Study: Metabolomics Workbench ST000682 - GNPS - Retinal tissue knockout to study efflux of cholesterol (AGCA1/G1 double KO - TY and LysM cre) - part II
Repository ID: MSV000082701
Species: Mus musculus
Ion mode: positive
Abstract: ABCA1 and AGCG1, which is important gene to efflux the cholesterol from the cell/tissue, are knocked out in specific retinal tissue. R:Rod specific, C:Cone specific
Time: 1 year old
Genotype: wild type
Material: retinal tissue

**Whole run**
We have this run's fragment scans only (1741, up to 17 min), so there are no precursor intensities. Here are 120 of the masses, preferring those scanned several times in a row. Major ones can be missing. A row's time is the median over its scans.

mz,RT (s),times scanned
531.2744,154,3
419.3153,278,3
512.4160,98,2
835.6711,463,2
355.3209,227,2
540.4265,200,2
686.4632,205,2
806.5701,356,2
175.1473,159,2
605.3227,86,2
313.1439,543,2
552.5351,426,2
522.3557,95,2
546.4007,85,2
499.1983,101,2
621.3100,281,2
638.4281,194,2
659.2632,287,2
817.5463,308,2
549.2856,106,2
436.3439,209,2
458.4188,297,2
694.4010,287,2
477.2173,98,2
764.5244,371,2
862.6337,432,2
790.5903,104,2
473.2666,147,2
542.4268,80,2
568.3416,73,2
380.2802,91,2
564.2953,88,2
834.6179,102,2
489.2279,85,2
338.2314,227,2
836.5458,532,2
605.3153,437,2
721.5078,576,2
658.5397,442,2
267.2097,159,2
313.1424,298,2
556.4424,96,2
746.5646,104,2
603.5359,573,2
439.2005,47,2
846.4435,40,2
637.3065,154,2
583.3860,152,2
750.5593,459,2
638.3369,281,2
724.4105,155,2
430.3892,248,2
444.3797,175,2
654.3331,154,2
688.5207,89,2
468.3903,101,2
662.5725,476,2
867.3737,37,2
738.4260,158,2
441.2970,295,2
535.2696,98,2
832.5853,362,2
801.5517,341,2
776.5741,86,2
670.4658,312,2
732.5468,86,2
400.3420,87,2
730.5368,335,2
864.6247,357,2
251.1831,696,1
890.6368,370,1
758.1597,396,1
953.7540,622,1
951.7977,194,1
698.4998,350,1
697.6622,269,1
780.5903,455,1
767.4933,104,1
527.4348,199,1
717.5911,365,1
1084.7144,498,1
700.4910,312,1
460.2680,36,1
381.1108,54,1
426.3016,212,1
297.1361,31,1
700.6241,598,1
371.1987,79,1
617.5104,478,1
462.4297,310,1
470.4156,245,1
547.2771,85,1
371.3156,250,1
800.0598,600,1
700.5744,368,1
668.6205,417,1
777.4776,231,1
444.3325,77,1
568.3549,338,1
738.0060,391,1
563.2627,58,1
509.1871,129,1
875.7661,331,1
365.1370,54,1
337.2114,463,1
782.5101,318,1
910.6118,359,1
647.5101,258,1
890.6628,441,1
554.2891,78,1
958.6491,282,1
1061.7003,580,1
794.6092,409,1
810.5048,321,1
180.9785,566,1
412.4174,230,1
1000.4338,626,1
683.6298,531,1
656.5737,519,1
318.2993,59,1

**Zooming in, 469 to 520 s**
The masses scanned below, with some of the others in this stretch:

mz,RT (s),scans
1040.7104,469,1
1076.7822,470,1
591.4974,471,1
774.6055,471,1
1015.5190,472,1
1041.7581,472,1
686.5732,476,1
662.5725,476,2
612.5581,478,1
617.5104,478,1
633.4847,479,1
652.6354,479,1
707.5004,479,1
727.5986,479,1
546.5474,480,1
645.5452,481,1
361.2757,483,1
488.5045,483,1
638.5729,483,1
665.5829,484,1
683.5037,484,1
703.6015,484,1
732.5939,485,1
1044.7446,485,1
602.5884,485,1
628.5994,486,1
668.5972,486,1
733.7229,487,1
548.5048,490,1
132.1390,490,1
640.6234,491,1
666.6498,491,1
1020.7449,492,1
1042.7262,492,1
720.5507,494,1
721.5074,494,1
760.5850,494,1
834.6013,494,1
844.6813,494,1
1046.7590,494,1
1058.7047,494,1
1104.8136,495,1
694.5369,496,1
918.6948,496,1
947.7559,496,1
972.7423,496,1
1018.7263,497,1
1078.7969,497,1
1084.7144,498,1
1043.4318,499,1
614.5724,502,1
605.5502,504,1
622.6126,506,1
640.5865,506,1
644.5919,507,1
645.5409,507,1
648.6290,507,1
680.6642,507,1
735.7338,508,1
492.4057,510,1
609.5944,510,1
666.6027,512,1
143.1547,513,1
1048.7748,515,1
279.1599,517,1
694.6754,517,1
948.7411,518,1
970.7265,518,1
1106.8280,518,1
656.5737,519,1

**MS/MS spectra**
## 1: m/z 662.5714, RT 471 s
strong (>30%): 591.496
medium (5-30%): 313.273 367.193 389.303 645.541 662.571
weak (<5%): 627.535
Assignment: Ion formula probably C41H76NO5+.
Peaks:
- 313.273: C19H37O3+
- 389.303: C25H41O3+
- 591.496: C37H67O5+ (loss of C4H9N)
- 627.535: C41H71O4+ (loss of H2O + NH3)
- 662.571: C41H76NO5+ (precursor)

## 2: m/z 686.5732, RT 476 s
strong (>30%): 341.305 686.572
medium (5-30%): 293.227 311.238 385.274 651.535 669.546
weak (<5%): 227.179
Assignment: Fragments are those of a diacylglycerol. Mass fits DG 18:0_22:6, C43H72O5, as [M+NH4]+.
Peaks:
- 293.227: C22H29+
- 311.238: C22H31O+
- 341.305: C21H41O3+
- 385.274: C25H37O3+
- 651.535: C43H71O4+ (loss of H2O + NH3)
- 669.546: C43H73O5+ (loss of NH3)
- 686.572: C43H76NO5+ (precursor)

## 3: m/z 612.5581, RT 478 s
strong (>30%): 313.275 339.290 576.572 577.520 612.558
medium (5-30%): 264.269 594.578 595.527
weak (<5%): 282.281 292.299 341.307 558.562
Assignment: diacylglycerol; DG 16:0_18:1; C37H70O5; [M+NH4]+.
Peaks:
- 264.269: C18H34N+
- 292.299: C20H38N+
- 313.275: C19H37O3+
- 339.290: C21H39O3+
- 577.520: C37H69O4+ (loss of H2O + NH3)
- 595.527: C37H71O5+ (loss of NH3)
- 612.558: C37H74NO5+ (precursor)

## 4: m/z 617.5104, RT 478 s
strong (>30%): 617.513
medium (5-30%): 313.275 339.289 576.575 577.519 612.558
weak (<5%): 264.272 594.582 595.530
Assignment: Appears at about the same time as scan 3, and the two masses fit one molecule, C37H70O5, as [M+NH4]+ there and [M+Na]+ here. That would make the ion C37H70NaO5+.
Peaks:
- 313.275: C19H37O3+
- 617.513: C37H70NaO5+ (precursor)

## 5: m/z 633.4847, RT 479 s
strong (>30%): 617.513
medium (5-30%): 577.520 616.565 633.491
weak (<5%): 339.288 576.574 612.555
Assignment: Comes out with scan 3, and together they fit one molecule, C37H70O5, as [M+NH4]+ there and [M+K]+ here. The ion is then C37H70KO5+.

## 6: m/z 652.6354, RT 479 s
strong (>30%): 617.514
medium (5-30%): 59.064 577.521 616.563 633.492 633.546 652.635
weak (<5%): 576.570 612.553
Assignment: Reads as inorganic or metal-containing ion. (p = 0.80)

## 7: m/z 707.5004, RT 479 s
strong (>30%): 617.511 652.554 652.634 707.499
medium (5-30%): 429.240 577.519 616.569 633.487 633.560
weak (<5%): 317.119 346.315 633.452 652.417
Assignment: Elutes with scan 2, and the two masses fit one molecule, C43H72O5, as [M+NH4]+ there and [M+K]+ here. That would make the ion C43H72KO5+.

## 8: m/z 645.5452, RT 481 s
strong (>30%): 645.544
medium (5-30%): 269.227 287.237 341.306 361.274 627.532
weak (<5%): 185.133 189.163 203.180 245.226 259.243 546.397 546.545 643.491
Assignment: Ion formula C41H73O5+; adduct and structure open. (p = 0.99).
Peaks:
- 189.163: C14H21+
- 203.180: C15H23+
- 259.243: C19H31+
- 269.227: C20H29+
- 287.237: C20H31O+
- 341.306: C21H41O3+
- 361.274: C23H37O3+
- 627.532: C41H71O4+ (loss of H2O)
- 645.544: C41H73O5+ (precursor)

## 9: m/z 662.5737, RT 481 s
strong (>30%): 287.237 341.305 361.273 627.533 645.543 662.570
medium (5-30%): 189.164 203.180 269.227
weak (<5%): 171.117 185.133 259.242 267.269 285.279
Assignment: DG 18:0_20:4, C41H72O5, [M+NH4]+; diacylglycerol by its class-specific fragments.
Peaks:
- 189.164: C14H21+
- 203.180: C15H23+
- 259.242: C19H31+
- 269.227: C20H29+
- 287.237: C20H31O+
- 341.305: C21H41O3+
- 361.273: C23H37O3+
- 627.533: C41H71O4+ (loss of H2O + NH3)
- 645.543: C41H73O5+ (loss of NH3)
- 662.570: C41H76NO5+ (precursor)

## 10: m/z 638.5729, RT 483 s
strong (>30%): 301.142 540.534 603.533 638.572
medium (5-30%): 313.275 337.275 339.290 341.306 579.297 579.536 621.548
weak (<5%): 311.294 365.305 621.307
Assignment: Ion formula C39H76NO5+; adduct and structure open. (p = 1.00). Class: Glycerolipids.
Peaks:
- 311.294: C20H39O2+
- 313.275: C19H37O3+
- 337.275: C21H37O3+
- 339.290: C21H39O3+
- 341.306: C21H41O3+
- 365.305: C23H41O3+
- 540.534: C34H70NO3+ (loss of C5H6O2)
- 579.536: C37H71O4+ (loss of C2H5NO)
- 603.533: C39H71O4+ (loss of H2O + NH3)
- 621.548: C39H73O5+ (loss of NH3)
- 638.572: C39H76NO5+ (precursor)

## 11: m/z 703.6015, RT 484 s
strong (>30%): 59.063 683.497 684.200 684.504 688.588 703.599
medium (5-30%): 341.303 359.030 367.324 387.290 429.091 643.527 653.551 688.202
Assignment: Ion formula probably C43H79N2O5+. Another ion of the same compound would help confirm this. Some main peaks are unassigned, so the spectrum may be mixed.

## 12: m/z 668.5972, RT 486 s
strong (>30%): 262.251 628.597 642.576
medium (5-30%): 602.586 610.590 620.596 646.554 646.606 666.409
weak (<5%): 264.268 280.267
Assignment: Tentatively the lipid Cer 42:3;O2 (C42H79NO3, [M+Na]+). Another ion of the same compound would help confirm this. (p = 0.56).
Peaks:
- 262.251: C16H33NNa+
- 642.576: C40H77NNaO3+ (loss of C2H2)

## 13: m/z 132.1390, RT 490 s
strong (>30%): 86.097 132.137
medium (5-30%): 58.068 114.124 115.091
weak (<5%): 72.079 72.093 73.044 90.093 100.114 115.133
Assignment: Ion formula probably C7H18NO+. A better scan would help confirm this. (p = 0.74).
Peaks:
- 86.097: C5H12N+ (loss of C2H6O)
- 90.093: C4H12NO+ (loss of C3H6)
- 132.137: C7H18NO+ (precursor)

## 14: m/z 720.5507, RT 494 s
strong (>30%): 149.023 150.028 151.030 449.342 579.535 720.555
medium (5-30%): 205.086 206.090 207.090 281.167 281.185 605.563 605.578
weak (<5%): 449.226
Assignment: PE 34:0, C39H78NO8P, [M+H]+; phosphatidylethanolamine by its class-specific fragments.
Peaks:
- 149.023: C8H5O3+
- 205.086: C12H13O3+
- 449.342: C24H50O5P+
- 579.535: C37H71O4+ (loss of C2H8NO4P)
- 605.563: C36H78O4P+ (loss of C3HNO4)
- 720.555: C39H79NO8P+ (precursor)

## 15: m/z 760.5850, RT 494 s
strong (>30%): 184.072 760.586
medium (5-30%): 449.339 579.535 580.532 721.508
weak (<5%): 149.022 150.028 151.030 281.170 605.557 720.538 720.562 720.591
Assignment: Fragments are those of a phosphatidylcholine. Mass fits PC 34:1, C42H82NO8P, as [M+H]+. Only the total of carbons and double bonds is known.
Peaks:
- 149.022: C8H5O3+
- 184.072: C5H15NO4P+
- 449.339: C24H50O5P+
- 579.535: C37H71O4+ (loss of C5H12NO4P)
- 580.532: C36H70NO4+ (loss of C6H13O4P)
- 760.586: C42H83NO8P+ (precursor)

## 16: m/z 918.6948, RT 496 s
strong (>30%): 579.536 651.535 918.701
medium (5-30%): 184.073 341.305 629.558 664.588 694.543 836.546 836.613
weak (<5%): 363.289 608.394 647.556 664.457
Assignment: [M+H]+ of PC 46:6, C54H96NO8P (rule-based lipid annotation).
Peaks:
- 184.073: C5H15NO4P+
- 341.305: C21H41O3+
- 363.289: C23H39O3+
- 579.536: C37H71O4+
- 647.556: C41H76O3P+
- 664.588: C41H78NO5+
- 836.613: C48H87NO8P+ (loss of C6H10)
- 918.701: C54H97NO8P+ (precursor)

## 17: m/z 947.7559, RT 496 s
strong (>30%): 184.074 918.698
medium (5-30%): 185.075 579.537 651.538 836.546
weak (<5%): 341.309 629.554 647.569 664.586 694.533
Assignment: Ion formula probably C56H104N2O7P+.

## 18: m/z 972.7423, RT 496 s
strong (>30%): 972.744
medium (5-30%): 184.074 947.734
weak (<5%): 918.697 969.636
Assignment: C58H103NO8P+; most likely C58H102NO8P as [M+H]+. No structure assigned. (p = 0.76).
Peaks:
- 184.074: C5H15NO4P+
- 918.697: C54H97NO8P+ (loss of C4H6)
- 972.744: C58H103NO8P+ (precursor)

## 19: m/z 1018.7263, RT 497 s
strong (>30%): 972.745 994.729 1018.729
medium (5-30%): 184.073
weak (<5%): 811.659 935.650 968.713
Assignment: Ion formula probably C60H102NNaO8P+. Another ion of the same compound would help confirm this. (p = 0.55)

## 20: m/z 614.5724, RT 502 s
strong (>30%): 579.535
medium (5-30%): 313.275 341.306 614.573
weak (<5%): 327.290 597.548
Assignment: Lipid: DG 16:0_18:0 (C37H72O5, [M+NH4]+).
Peaks:
- 313.275: C19H37O3+
- 327.290: C20H39O3+
- 341.306: C21H41O3+
- 579.535: C37H71O4+ (loss of H2O + NH3)
- 614.573: C37H76NO5+ (precursor)

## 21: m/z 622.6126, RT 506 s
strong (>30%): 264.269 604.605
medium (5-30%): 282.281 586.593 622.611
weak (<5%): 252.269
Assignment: [M+H]+ of Cer 18:1;O2/22:0, C40H79NO3 (rule-based lipid annotation).
Peaks:
- 252.269: C17H34N+
- 264.269: C18H34N+
- 282.281: C18H36NO+
- 586.593: C40H76NO+ (loss of 2 H2O)
- 604.605: C40H78NO2+ (loss of H2O)
- 622.611: C40H80NO3+ (precursor)

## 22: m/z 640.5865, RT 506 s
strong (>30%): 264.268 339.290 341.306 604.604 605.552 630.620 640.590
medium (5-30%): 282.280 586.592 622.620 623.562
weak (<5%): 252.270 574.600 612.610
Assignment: Ion formula C39H78NO5+; adduct and structure open. (p = 1.00). Class: Glycerolipids.
Peaks:
- 264.268: C18H34N+
- 282.280: C18H36NO+
- 339.290: C21H39O3+
- 341.306: C21H41O3+
- 605.552: C39H73O4+ (loss of H2O + NH3)
- 623.562: C39H75O5+ (loss of NH3)
- 640.590: C39H78NO5+ (precursor)

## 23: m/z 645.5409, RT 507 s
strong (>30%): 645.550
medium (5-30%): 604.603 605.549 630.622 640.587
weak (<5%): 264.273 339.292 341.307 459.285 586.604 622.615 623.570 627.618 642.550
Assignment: C39H74NaO5+; most likely C39H74O5 as [M+Na]+. No structure assigned. (p = 0.98).
Peaks:
- 339.292: C21H39O3+
- 341.307: C21H41O3+
- 645.550: C39H74NaO5+ (precursor)

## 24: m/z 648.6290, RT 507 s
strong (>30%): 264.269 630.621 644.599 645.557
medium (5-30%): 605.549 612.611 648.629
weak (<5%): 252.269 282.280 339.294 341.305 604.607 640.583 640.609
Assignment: Lipid: Cer 18:1;O2/24:1 (C42H81NO3, [M+H]+).
Peaks:
- 264.269: C18H34N+
- 282.280: C18H36NO+
- 604.607: C40H78NO2+ (loss of C2H4O)
- 612.611: C42H78NO+ (loss of 2 H2O)
- 630.621: C42H80NO2+ (loss of H2O)
- 648.629: C42H82NO3+ (precursor)

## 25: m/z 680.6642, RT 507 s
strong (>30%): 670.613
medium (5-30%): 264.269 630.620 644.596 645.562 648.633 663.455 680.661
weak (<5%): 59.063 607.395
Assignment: Reads as inorganic or metal-containing ion. (p = 0.80)

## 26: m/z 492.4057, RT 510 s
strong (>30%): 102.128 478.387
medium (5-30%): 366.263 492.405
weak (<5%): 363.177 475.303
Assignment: Ion formula C30H54NO4+; adduct and structure open. (p = 0.96).
Peaks:
- 102.128: C6H16N+
- 366.263: C21H36NO4+ (loss of C9H18)
- 478.387: C29H52NO4+ (loss of CH2)
- 492.405: C30H54NO4+ (precursor)

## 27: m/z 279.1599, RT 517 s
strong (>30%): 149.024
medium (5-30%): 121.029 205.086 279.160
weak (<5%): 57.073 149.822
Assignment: C16H23O4+; most likely C16H22O4 as [M+H]+. No structure assigned. (p = 0.96). Class: Benzene and substituted derivatives.
Peaks:
- 121.029: C7H5O2+ (loss of C9H18O2)
- 149.024: C8H5O3+ (loss of C8H18O)
- 205.086: C12H13O3+ (loss of C4H10O)
- 279.160: C16H23O4+ (precursor)
Candidates for C16H22O4 [M+H]+, with the chance of each:
- Octyl hydrogen phthalate, CCCCCCCCOC(=O)c1ccccc1C(=O)O 46%
- Dibutyl phthalate, CCCCOC(=O)c1ccccc1C(=O)OCCCC 9%
- Butyl isobutyl phthalate, CCCCOC(=O)c1ccccc1C(=O)OCC(C)C 3%
- something else 42%

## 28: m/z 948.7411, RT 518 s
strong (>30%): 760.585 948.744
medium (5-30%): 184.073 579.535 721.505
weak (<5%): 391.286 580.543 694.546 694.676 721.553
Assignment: Probably PC 48:5, C56H102NO8P, as [M+H]+. A better scan would help confirm this. (p = 0.75).
Peaks:
- 184.073: C5H15NO4P+
- 391.286: C24H39O4+
- 579.535: C37H71O4+
- 721.553: C43H78O6P+
- 760.585: C42H83NO8P+ (loss of C14H20)
- 948.744: C56H103NO8P+ (precursor)

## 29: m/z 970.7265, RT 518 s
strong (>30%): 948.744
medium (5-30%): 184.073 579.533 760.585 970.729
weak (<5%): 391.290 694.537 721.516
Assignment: Comes out with scan 28, and together they fit one molecule, C56H102NO8P, as [M+H]+ there and [M+Na]+ here. Going by this scan only: Ion formula probably C58H101NO8P+. Some main peaks are unassigned, so the spectrum may be mixed.

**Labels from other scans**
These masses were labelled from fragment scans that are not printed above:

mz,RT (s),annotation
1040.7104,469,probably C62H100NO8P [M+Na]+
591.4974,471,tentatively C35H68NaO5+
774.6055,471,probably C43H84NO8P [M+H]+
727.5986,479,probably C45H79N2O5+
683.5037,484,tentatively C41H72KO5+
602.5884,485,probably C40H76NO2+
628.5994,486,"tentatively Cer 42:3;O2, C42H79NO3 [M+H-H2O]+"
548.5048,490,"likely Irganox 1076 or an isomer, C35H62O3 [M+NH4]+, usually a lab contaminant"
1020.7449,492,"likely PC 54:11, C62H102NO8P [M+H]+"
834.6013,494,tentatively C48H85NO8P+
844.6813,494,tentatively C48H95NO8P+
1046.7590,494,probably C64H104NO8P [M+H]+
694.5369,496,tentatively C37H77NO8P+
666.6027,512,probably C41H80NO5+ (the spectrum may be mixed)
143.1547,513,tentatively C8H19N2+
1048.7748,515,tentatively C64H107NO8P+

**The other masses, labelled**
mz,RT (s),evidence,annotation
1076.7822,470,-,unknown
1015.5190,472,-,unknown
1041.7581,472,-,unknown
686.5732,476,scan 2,"DG 18:0_22:6, C43H72O5 [M+NH4]+"
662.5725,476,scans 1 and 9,"DG 18:0_20:4, C41H72O5 [M+NH4]+"
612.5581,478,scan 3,"DG 16:0_18:1, C37H70O5 [M+NH4]+"
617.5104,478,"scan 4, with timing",probably [M+Na]+ of the molecule that gives 612.5581 (DG 16:0_18:1)
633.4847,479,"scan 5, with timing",probably [M+K]+ of the molecule that gives 612.5581 (DG 16:0_18:1)
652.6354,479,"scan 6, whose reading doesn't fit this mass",unknown
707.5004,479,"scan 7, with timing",probably [M+K]+ of the molecule that gives 686.5732 (DG 18:0_22:6)
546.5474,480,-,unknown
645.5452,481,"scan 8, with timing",probably [M+H]+ of the molecule that gives 662.5725 (DG 18:0_20:4)
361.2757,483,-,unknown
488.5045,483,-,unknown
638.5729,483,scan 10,C39H76NO5+
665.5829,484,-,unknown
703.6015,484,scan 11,tentatively C43H79N2O5+ (the spectrum may be mixed)
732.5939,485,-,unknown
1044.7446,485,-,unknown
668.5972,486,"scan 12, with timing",probably [M+Na]+ of the molecule that gives 628.5994 (tentatively Cer 42:3;O2)
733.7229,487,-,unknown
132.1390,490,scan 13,tentatively C7H18NO+
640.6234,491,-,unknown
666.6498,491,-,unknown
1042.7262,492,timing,probably [M+Na]+ of the molecule that gives 1020.7449 (likely PC 54:11)
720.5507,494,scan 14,"PE 34:0, C39H78NO8P [M+H]+"
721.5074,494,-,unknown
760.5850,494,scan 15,"PC 34:1, C42H82NO8P [M+H]+"
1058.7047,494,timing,probably [M+K]+ of the molecule that gives 1020.7449 (likely PC 54:11)
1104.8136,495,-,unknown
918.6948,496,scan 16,"PC 46:6, C54H96NO8P [M+H]+"
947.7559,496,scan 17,tentatively C56H104N2O7P+
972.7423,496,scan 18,probably C58H102NO8P [M+H]+
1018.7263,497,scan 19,tentatively C60H102NNaO8P+
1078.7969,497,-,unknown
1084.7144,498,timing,probably [M+K]+ of the molecule that gives 1046.7590 (C64H104NO8P)
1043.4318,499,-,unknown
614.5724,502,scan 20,"DG 16:0_18:0, C37H72O5 [M+NH4]+"
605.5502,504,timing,probably [M+H-H2O]+ of the molecule that gives 645.5409 (C39H74O5)
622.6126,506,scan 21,"Cer 18:1;O2/22:0, C40H79NO3 [M+H]+"
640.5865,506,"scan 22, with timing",probably [M+NH4]+ of the molecule that gives 645.5409 (C39H74O5)
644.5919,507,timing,probably [M+Na]+ of the molecule that gives 622.6126 (Cer 18:1;O2/22:0)
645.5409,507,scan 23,probably C39H74O5 [M+Na]+
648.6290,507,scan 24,"Cer 18:1;O2/24:1, C42H81NO3 [M+H]+"
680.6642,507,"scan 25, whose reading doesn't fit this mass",unknown
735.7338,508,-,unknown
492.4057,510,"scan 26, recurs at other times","C30H54NO4+ (perhaps background, or a peak's tail)"
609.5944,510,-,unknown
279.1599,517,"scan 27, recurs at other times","probably C16H22O4 [M+H]+ (perhaps background, or a peak's tail)"
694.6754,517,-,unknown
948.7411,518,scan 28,"likely PC 48:5, C56H102NO8P [M+H]+"
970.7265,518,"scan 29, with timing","tentatively C58H101NO8P+ (the spectrum may be mixed), though it may just be [M+Na]+ of the molecule that gives 948.7411 (likely PC 48:5)"
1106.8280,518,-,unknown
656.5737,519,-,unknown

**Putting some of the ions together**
- At 476 s, 2 masses probably come from one molecule, DG 18:0_22:6 (C43H72O5): 686.5732 [M+NH4]+ and 707.5004 [M+K]+.
- At 476 s, 2 masses probably come from one molecule, DG 18:0_20:4 (C41H72O5): 662.5725 [M+NH4]+ and 645.5452 [M+H]+.
- At 478 s, 3 masses probably come from one molecule, DG 16:0_18:1 (C37H70O5): 612.5581 [M+NH4]+, 617.5104 [M+Na]+ and 633.4847 [M+K]+.
- At 486 s, 2 masses probably come from one molecule, tentatively Cer 42:3;O2 (C42H79NO3): 628.5994 [M+H-H2O]+ and 668.5972 [M+Na]+.
- At 492 s, 3 masses probably come from one molecule, likely PC 54:11 (C62H102NO8P): 1020.7449 [M+H]+, 1042.7262 [M+Na]+ and 1058.7047 [M+K]+.
- At 494 s, 2 masses probably come from one molecule, C64H104NO8P: 1046.7590 [M+H]+ and 1084.7144 [M+K]+.
- At 506 s, 2 masses probably come from one molecule, Cer 18:1;O2/22:0 (C40H79NO3): 622.6126 [M+H]+ and 644.5919 [M+Na]+.
- At 507 s, 3 masses probably come from one molecule, C39H74O5: 645.5409 [M+Na]+, 640.5865 [M+NH4]+ and 605.5502 [M+H-H2O]+.